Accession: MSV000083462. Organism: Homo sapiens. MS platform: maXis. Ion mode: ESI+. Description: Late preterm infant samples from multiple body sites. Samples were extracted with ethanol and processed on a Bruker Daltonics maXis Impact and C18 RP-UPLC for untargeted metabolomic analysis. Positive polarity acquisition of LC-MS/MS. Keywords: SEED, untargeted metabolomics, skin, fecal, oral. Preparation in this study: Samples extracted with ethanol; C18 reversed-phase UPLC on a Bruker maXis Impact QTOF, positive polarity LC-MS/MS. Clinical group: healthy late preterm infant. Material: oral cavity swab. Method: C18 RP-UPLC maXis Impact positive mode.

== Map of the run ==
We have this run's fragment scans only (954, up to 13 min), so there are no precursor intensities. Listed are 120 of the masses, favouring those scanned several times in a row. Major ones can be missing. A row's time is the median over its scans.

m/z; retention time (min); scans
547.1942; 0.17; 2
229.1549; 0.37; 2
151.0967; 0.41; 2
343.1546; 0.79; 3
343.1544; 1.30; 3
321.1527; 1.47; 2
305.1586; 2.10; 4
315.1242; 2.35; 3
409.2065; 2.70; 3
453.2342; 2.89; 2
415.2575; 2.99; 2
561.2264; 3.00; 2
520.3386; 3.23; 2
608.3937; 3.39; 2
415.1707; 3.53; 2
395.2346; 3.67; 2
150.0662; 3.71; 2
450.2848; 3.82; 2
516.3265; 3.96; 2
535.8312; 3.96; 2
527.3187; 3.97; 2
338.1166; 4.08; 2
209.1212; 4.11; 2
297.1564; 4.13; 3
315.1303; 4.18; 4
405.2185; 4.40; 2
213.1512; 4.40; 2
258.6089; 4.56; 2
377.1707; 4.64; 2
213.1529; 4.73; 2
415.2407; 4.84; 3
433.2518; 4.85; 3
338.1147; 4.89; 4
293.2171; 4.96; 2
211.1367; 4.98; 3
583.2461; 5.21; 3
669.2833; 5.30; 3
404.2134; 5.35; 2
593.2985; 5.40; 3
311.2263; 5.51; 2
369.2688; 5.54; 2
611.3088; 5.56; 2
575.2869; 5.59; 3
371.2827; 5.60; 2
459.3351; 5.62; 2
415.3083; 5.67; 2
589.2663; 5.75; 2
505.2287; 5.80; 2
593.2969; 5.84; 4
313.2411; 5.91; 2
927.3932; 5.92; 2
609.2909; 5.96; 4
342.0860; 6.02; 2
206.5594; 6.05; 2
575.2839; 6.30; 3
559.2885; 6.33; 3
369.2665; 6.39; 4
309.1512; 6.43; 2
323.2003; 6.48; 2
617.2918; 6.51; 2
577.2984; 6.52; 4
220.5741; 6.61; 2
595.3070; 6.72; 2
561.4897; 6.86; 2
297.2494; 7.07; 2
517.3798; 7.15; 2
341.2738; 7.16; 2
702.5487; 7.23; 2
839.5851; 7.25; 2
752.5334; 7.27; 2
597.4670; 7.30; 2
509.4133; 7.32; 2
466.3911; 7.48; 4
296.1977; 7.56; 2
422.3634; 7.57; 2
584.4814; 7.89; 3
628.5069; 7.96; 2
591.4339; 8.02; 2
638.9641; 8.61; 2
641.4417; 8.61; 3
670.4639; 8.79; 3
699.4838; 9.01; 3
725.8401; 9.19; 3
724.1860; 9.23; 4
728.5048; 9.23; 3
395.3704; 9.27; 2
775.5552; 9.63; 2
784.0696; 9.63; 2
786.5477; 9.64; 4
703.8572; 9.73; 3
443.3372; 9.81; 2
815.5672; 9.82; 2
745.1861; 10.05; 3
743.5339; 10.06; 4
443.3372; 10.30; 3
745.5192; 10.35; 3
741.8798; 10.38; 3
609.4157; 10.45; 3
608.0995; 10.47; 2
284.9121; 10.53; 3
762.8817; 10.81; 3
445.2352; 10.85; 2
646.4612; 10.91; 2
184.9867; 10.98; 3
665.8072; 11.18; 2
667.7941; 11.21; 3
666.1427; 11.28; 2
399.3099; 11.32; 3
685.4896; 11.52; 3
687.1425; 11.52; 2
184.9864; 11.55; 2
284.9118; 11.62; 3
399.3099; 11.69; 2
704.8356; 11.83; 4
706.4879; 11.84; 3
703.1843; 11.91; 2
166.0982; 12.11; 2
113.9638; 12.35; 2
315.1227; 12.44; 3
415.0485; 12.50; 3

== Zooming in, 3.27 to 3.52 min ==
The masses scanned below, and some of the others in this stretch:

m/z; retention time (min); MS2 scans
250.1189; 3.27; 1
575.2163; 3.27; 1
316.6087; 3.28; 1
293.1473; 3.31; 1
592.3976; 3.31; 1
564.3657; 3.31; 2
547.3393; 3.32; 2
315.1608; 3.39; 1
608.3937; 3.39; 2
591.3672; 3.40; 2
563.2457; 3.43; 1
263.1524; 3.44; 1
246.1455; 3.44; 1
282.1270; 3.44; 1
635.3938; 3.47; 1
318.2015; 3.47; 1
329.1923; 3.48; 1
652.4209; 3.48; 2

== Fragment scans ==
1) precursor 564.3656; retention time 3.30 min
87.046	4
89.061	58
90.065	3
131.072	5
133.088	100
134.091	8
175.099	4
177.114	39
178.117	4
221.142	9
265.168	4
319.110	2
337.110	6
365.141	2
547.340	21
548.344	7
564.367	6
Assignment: [M+NH4]+ of C24H50O13; a weak lead is dodecaethylene glycol, OCCOCCOCCOCCOCCOCCOCCOCCOCCOCCOCCOCCO or something close to it. This scan alone may not settle the call. Estimated probability 0.60.
Possible structures for C24H50O13 [M+NH4]+ (probability):
38% dodecaethylene glycol, OCCOCCOCCOCCOCCOCCOCCOCCOCCOCCOCCOCCO
62% not listed
Peak assignments:
87.046: C4H7O2+
89.061: C4H9O2+
131.072: C6H11O3+
133.088: C6H13O3+
177.114: C8H17O4+
547.340: C24H51O13+ loss of NH3

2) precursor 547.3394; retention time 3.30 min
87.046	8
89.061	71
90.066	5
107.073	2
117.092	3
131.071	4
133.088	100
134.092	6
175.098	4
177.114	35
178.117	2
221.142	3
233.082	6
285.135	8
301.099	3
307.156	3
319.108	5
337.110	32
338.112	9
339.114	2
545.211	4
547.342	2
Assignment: Appears at about the same time as scan 1, and the two masses fit one molecule, C24H50O13, as [M+NH4]+ there and [M+H]+ here. [M+H]+ of C24H50O13, probably dodecaethylene glycol, OCCOCCOCCOCCOCCOCCOCCOCCOCCOCCOCCOCCO. Estimated probability 0.77. Class: Organooxygen compounds.
Possible structures for C24H50O13 [M+H]+ (probability):
77% dodecaethylene glycol, OCCOCCOCCOCCOCCOCCOCCOCCOCCOCCOCCOCCO
23% not listed
Peak assignments:
87.046: C4H7O2+
89.061: C4H9O2+
131.071: C6H11O3+
133.088: C6H13O3+
175.098: C8H15O4+
177.114: C8H17O4+
233.082: C13H13O4+
285.135: C14H21O6+

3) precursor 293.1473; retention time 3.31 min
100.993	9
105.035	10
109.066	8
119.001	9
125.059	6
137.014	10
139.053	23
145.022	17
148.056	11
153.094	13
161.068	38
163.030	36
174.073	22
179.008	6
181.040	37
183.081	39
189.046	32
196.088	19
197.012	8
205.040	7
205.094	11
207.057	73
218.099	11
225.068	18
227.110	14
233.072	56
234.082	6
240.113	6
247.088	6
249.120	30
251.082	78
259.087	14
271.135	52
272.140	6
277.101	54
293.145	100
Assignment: Reads as calcium adduct ion (CaC15H25O3+). Estimated probability 0.55.

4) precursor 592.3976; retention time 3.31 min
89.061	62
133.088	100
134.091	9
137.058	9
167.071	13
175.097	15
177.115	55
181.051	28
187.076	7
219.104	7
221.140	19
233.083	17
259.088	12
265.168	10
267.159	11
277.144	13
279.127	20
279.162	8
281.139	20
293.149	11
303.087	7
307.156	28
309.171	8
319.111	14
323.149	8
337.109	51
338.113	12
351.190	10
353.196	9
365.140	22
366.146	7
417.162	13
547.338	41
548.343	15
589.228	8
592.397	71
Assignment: The ion is C26H58NO13+. Estimated probability 0.92. Class: Organooxygen compounds.
Peak assignments:
89.061: C4H9O2+
133.088: C6H13O3+
137.058: C8H9O2+
167.071: C9H11O3+
175.097: C8H15O4+
181.051: C9H9O4+
187.076: C12H11O2+
221.140: C10H21O5+
233.083: C13H13O4+
267.159: C15H23O4+
277.144: C16H21O4+
279.162: C16H23O4+
281.139: C15H21O5+
307.156: C17H23O5+
309.171: C17H25O5+
323.149: C17H23O6+
547.338: C24H51O13+ loss of C2H7N
592.397: C26H58NO13+ (precursor)

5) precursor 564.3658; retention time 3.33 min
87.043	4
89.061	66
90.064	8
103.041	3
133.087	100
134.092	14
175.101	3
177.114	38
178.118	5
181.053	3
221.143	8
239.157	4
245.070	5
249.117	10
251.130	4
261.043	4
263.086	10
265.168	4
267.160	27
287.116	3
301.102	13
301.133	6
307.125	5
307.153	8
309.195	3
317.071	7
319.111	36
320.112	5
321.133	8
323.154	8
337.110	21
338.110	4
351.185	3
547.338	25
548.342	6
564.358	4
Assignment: Comes out with scan 2, and the two masses fit one molecule, C24H50O13, as [M+H]+ there and [M+NH4]+ here. The ion is then C24H54NO13+.
Peak assignments:
89.061: C4H9O2+
133.087: C6H13O3+
177.114: C8H17O4+
251.130: C14H19O4+
267.160: C15H23O4+
307.153: C17H23O5+
547.338: C24H51O13+ loss of NH3
564.358: C24H54NO13+ (precursor)

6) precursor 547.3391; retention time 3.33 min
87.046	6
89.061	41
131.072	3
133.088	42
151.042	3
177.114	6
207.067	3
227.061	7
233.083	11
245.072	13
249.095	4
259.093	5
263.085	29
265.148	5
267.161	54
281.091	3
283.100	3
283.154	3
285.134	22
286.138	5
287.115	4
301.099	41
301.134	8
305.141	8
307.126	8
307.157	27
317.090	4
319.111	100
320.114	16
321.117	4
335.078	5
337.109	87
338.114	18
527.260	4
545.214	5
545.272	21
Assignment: Elutes with scan 1, and the two masses fit one molecule, C24H50O13, as [M+NH4]+ there and [M+H]+ here. That would make the ion C24H51O13+.

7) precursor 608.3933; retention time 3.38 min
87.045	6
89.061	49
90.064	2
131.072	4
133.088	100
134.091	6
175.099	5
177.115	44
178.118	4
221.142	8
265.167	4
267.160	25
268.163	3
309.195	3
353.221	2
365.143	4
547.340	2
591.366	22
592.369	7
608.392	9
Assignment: Tentative composition C26H58NO14+. This scan alone may not settle the call. Estimated probability 0.85.
Peak assignments:
87.045: C4H7O2+
89.061: C4H9O2+
131.072: C6H11O3+
133.088: C6H13O3+
267.160: C15H23O4+
591.366: C26H55O14+ loss of NH3
608.392: C26H58NO14+ (precursor)

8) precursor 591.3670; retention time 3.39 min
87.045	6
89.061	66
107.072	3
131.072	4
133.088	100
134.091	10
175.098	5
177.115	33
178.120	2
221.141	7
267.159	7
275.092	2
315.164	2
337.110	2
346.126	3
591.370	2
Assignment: HO-PEG13-OH, OCCOCCOCCOCCOCCOCCOCCOCCOCCOCCOCCOCCOCCO; C26H54O14, [M+H]+. No standard was run. Estimated probability 0.93.
Possible structures for C26H54O14 [M+H]+ (probability):
93% HO-PEG13-OH, OCCOCCOCCOCCOCCOCCOCCOCCOCCOCCOCCOCCOCCO
7% not listed
Peak assignments:
87.045: C4H7O2+
89.061: C4H9O2+
133.088: C6H13O3+
175.098: C8H15O4+
221.141: C10H21O5+
267.159: C15H23O4+

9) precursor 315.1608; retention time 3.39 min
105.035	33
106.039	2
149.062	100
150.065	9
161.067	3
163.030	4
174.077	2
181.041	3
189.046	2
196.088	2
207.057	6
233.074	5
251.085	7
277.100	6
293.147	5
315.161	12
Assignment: Tentative composition C19H23O4+. Some main peaks are unassigned, so the spectrum may be mixed.

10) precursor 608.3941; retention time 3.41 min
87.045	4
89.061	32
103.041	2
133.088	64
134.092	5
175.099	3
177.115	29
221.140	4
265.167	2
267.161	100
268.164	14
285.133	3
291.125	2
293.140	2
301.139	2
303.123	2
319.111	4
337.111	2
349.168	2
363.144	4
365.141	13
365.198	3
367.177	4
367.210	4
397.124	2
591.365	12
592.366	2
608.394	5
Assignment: Comes out with scan 8, and together they fit one molecule, C26H54O14, as [M+H]+ there and [M+NH4]+ here. That would make the ion C26H58NO14+.
Peak assignments:
87.045: C4H7O2+
89.061: C4H9O2+
133.088: C6H13O3+
221.140: C10H21O5+
267.161: C15H23O4+
591.365: C26H55O14+ loss of NH3

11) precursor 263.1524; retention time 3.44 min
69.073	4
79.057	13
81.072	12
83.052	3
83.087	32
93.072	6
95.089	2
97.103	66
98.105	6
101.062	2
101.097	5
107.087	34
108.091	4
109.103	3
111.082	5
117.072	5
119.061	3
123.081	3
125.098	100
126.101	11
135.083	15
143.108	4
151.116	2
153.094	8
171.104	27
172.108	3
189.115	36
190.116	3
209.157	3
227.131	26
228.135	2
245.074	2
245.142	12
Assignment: Probably MG 9:1;O2, C12H22O6, as [M+H]+. Estimated probability 0.76.
Peak assignments:
81.072: C6H9+
83.087: C6H11+
97.103: C7H13+
101.097: C6H13O+
107.087: C8H11+
111.082: C7H11O+
117.072: C9H9+
125.098: C8H13O+
171.104: C9H15O3+ loss of C3H8O3

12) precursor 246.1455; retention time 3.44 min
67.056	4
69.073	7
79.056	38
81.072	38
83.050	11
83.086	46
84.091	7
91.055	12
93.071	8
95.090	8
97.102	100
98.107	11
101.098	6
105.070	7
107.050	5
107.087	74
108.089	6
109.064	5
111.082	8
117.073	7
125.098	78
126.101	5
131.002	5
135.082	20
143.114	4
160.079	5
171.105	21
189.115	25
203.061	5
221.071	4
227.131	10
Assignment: Fragments with one fitting formula: 125.098 C8H13O+, 107.087 C8H11+, 97.102 C7H13+, 93.071 C7H9+, 83.086 C6H11+, 81.072 C6H9+, 79.056 C6H7+. Candidate ion formulas, none certain: C10H20N3O4+, score 0.21.

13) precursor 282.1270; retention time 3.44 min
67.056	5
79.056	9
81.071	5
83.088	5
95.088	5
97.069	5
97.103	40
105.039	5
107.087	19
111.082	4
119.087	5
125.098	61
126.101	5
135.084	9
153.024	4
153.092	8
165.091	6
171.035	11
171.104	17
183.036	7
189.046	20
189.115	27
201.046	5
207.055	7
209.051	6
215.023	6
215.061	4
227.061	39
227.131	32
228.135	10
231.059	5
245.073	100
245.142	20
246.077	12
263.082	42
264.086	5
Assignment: Fragments with one fitting formula: 107.087 C8H11+, 97.103 C7H13+, 81.071 C6H9+, 79.056 C6H7+.

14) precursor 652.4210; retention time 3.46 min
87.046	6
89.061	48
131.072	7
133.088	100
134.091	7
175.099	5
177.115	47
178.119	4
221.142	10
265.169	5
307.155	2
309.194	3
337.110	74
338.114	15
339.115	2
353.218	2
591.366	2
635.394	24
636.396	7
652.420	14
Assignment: The ion is C28H62NO15+. Estimated probability 0.98. Class: Organooxygen compounds.
Peak assignments:
87.046: C4H7O2+
89.061: C4H9O2+
131.072: C6H11O3+
133.088: C6H13O3+
652.420: C28H62NO15+ (precursor)

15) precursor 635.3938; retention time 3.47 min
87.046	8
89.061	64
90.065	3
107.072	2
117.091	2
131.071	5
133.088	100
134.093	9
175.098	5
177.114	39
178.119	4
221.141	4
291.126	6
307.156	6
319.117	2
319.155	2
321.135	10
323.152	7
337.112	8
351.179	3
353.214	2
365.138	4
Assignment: [M+H]+ of C28H58O15, probably HO-PEG14-OH, OCCOCCOCCOCCOCCOCCOCCOCCOCCOCCOCCOCCOCCOCCO. Estimated probability 0.79. Class: Organooxygen compounds.
Possible structures for C28H58O15 [M+H]+ (probability):
79% HO-PEG14-OH, OCCOCCOCCOCCOCCOCCOCCOCCOCCOCCOCCOCCOCCOCCO
21% not listed
Peak assignments:
87.046: C4H7O2+
89.061: C4H9O2+
131.071: C6H11O3+
133.088: C6H13O3+
175.098: C8H15O4+
177.114: C8H17O4+
291.126: C16H19O5+
307.156: C17H23O5+
321.135: C17H21O6+
323.152: C17H23O6+
337.112: C13H21O10+

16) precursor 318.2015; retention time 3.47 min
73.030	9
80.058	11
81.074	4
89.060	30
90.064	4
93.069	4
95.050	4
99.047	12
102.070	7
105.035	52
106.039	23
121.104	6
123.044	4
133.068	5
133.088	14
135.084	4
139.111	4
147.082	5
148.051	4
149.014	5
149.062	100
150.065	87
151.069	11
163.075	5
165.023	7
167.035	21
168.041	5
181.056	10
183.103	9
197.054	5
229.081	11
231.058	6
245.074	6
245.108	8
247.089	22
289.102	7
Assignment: Fragments with one fitting formula: 89.060 C4H9O2+, 73.030 C3H5O2+. Often a marker: 89.060 (polyethylene glycol unit); isomers are possible.

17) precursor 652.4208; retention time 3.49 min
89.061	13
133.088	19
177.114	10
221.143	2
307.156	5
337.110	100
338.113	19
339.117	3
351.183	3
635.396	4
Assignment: Elutes with scan 15, and the two masses fit one molecule, C28H58O15, as [M+H]+ there and [M+NH4]+ here. From this scan alone: Fragments with one fitting formula: 89.061 C4H9O2+. Candidate ion formulas, none certain: C32H63NO10P+, score 0.25.

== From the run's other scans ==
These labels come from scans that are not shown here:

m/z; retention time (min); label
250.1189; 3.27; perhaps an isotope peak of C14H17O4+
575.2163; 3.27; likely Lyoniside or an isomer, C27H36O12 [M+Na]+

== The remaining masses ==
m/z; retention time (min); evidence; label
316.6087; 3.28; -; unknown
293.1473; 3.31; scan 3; probably a calcium adduct ion
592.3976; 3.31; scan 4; C26H58NO13+
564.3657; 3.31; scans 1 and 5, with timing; probably [M+NH4]+ of the molecule that gives 547.3393 (likely dodecaethylene glycol), usually a lab contaminant
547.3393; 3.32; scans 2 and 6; likely dodecaethylene glycol, C24H50O13 [M+H]+, usually a lab contaminant
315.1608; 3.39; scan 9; tentatively C19H23O4+ (the spectrum may be mixed)
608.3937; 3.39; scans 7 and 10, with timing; probably [M+NH4]+ of the molecule that gives 591.3672 (HO-PEG13-OH), usually a lab contaminant
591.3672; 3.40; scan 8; HO-PEG13-OH, C26H54O14 [M+H]+, usually a lab contaminant
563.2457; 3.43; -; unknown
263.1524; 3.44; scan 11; likely MG 9:1;O2, C12H22O6 [M+H]+
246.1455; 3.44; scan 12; unknown
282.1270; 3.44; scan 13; unknown
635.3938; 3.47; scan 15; likely HO-PEG14-OH, C28H58O15 [M+H]+, usually a lab contaminant
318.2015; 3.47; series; likely an ethoxylated polymer, one of a series 44.026 Da apart in neutral mass
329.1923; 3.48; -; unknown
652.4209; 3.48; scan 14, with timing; probably [M+NH4]+ of the molecule that gives 635.3938 (likely HO-PEG14-OH), usually a lab contaminant

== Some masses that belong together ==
- At 3.32 min, 2 masses probably come from one molecule, likely dodecaethylene glycol (C24H50O13), usually a lab contaminant: 547.3393 [M+H]+ and 564.3657 [M+NH4]+.
- At 3.40 min, 2 masses probably come from one molecule, HO-PEG13-OH (C26H54O14), usually a lab contaminant: 591.3672 [M+H]+ and 608.3937 [M+NH4]+.
- At 3.47 min, 2 masses probably come from one molecule, likely HO-PEG14-OH (C28H58O15), usually a lab contaminant: 635.3938 [M+H]+ and 652.4209 [M+NH4]+.